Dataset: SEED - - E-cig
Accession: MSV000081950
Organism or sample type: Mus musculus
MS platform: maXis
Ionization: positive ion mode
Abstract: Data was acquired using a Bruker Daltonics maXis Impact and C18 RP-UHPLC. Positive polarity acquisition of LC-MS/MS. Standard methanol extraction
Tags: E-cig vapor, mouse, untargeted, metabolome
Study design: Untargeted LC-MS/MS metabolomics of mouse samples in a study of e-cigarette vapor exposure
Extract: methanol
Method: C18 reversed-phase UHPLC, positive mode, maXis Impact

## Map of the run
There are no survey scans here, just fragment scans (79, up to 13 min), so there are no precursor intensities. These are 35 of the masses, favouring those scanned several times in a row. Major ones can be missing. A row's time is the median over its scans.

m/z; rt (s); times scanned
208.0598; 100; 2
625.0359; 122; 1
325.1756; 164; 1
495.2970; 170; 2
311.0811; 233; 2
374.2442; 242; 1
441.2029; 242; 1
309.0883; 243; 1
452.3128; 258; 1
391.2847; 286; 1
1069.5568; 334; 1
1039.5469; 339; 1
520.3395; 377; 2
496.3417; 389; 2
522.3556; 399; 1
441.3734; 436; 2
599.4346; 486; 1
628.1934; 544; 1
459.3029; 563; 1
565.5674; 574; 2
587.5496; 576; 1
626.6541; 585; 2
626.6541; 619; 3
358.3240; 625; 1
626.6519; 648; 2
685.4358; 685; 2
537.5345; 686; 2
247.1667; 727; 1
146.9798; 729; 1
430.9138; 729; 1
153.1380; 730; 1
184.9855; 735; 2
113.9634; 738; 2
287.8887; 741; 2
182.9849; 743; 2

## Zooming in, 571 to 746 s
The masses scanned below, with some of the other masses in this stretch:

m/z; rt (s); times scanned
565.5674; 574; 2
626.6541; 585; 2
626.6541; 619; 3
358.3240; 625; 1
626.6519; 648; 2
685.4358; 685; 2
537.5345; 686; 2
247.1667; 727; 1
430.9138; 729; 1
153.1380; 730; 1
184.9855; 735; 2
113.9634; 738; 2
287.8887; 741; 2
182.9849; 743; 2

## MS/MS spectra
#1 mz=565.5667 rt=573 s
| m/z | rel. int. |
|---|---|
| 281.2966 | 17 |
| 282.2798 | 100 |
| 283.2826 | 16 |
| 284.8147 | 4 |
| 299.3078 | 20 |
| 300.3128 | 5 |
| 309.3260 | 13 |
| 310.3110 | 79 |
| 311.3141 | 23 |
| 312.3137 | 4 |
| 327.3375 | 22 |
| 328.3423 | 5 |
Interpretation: Likely N-[2-(hexadecanoylamino)ethyl]octadecanamide, CCCCCCCCCCCCCCCCCC(=O)NCCNC(=O)CCCCCCCCCCCCCCC or a close isomer (C36H72N2O2, [M+H]+). Estimated probability 0.73. Class: Fatty Acyls.
Peak assignments: 327.3375 = C20H43N2O+; 310.3110 = C20H40NO+; 309.3260 = C20H41N2+; 282.2798 = C18H36NO+

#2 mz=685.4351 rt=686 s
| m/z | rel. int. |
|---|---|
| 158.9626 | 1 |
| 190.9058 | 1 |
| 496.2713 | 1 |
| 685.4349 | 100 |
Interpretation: Tentative composition C42H63NaO4P+. Another ion of the same compound would help confirm this.

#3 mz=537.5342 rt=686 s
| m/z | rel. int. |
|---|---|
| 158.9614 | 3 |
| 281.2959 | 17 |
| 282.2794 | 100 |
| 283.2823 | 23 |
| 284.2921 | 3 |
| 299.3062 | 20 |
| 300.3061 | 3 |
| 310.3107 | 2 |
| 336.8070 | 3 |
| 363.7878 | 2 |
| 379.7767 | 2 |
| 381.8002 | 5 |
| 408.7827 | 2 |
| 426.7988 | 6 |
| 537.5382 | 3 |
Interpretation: [M+H]+ of C34H68N2O2; a weak lead is N-[2-(hexadecanoylamino)ethyl]hexadecanamide, CCCCCCCCCCCCCCCC(=O)NCCNC(=O)CCCCCCCCCCCCCCC or something close to it. Estimated probability 0.66. Class: Fatty Acyls.
Peak assignments: 537.5382 = C34H69N2O2+ (precursor); 299.3062 = C18H39N2O+; 282.2794 = C18H36NO+; 281.2959 = C18H37N2+

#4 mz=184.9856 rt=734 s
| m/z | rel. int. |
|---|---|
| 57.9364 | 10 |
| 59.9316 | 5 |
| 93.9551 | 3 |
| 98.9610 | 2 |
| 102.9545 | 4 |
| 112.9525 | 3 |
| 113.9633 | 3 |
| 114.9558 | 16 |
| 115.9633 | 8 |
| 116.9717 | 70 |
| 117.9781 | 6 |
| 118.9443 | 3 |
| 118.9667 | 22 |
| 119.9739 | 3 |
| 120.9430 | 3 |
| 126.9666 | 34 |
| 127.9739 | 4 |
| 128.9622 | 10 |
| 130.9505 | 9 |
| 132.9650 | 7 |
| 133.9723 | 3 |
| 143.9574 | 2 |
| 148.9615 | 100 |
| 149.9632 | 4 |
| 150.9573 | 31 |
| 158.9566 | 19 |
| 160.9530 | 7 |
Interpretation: Likely inorganic or metal-containing ion. Estimated probability 0.80.

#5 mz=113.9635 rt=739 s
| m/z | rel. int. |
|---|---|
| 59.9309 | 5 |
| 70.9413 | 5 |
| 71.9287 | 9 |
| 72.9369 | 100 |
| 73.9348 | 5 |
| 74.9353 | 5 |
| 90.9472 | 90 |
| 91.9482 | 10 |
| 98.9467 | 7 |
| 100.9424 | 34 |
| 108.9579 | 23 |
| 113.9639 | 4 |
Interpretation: Likely inorganic or metal-containing ion. Estimated probability 0.80.

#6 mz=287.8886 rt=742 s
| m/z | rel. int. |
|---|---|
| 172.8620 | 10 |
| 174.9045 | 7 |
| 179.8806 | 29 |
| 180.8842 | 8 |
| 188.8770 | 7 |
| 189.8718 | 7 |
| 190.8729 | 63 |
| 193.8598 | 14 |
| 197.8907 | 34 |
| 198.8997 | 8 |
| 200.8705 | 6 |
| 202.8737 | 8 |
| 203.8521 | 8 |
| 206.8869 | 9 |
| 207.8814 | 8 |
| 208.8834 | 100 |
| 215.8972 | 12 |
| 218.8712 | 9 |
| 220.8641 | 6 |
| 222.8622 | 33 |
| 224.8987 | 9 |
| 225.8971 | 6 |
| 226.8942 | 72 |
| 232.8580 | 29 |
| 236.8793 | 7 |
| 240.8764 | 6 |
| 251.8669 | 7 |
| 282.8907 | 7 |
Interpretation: Likely inorganic or metal-containing ion. Estimated probability 0.80.

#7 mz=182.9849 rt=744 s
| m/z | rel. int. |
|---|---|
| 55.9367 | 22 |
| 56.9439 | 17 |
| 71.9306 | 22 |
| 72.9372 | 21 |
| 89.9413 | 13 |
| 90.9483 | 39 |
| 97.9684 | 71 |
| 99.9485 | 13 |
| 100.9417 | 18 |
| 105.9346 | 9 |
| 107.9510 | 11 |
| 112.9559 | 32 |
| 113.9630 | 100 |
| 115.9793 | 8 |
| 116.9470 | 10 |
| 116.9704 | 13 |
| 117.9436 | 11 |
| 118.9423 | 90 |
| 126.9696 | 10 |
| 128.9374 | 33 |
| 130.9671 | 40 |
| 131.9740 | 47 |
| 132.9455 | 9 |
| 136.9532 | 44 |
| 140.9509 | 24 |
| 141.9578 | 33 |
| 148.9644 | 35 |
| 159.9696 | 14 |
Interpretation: Likely inorganic or metal-containing ion. Estimated probability 0.80.

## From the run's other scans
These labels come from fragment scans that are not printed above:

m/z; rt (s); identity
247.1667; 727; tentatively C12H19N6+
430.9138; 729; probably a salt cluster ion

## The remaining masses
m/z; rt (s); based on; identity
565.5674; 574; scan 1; likely N-[2-(hexadecanoylamino)ethyl]octadecanamide or an isomer, C36H72N2O2 [M+H]+, usually a lab contaminant
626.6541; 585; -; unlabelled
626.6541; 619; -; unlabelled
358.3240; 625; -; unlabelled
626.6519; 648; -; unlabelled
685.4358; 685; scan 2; tentatively C42H63NaO4P+
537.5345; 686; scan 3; tentatively N-[2-(hexadecanoylamino)ethyl]hexadecanamide or an isomer, C34H68N2O2 [M+H]+, usually a lab contaminant
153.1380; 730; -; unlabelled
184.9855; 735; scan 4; probably an inorganic or metal-containing ion
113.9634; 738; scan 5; probably an inorganic or metal-containing ion
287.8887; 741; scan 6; probably an inorganic or metal-containing ion
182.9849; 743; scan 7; probably an inorganic or metal-containing ion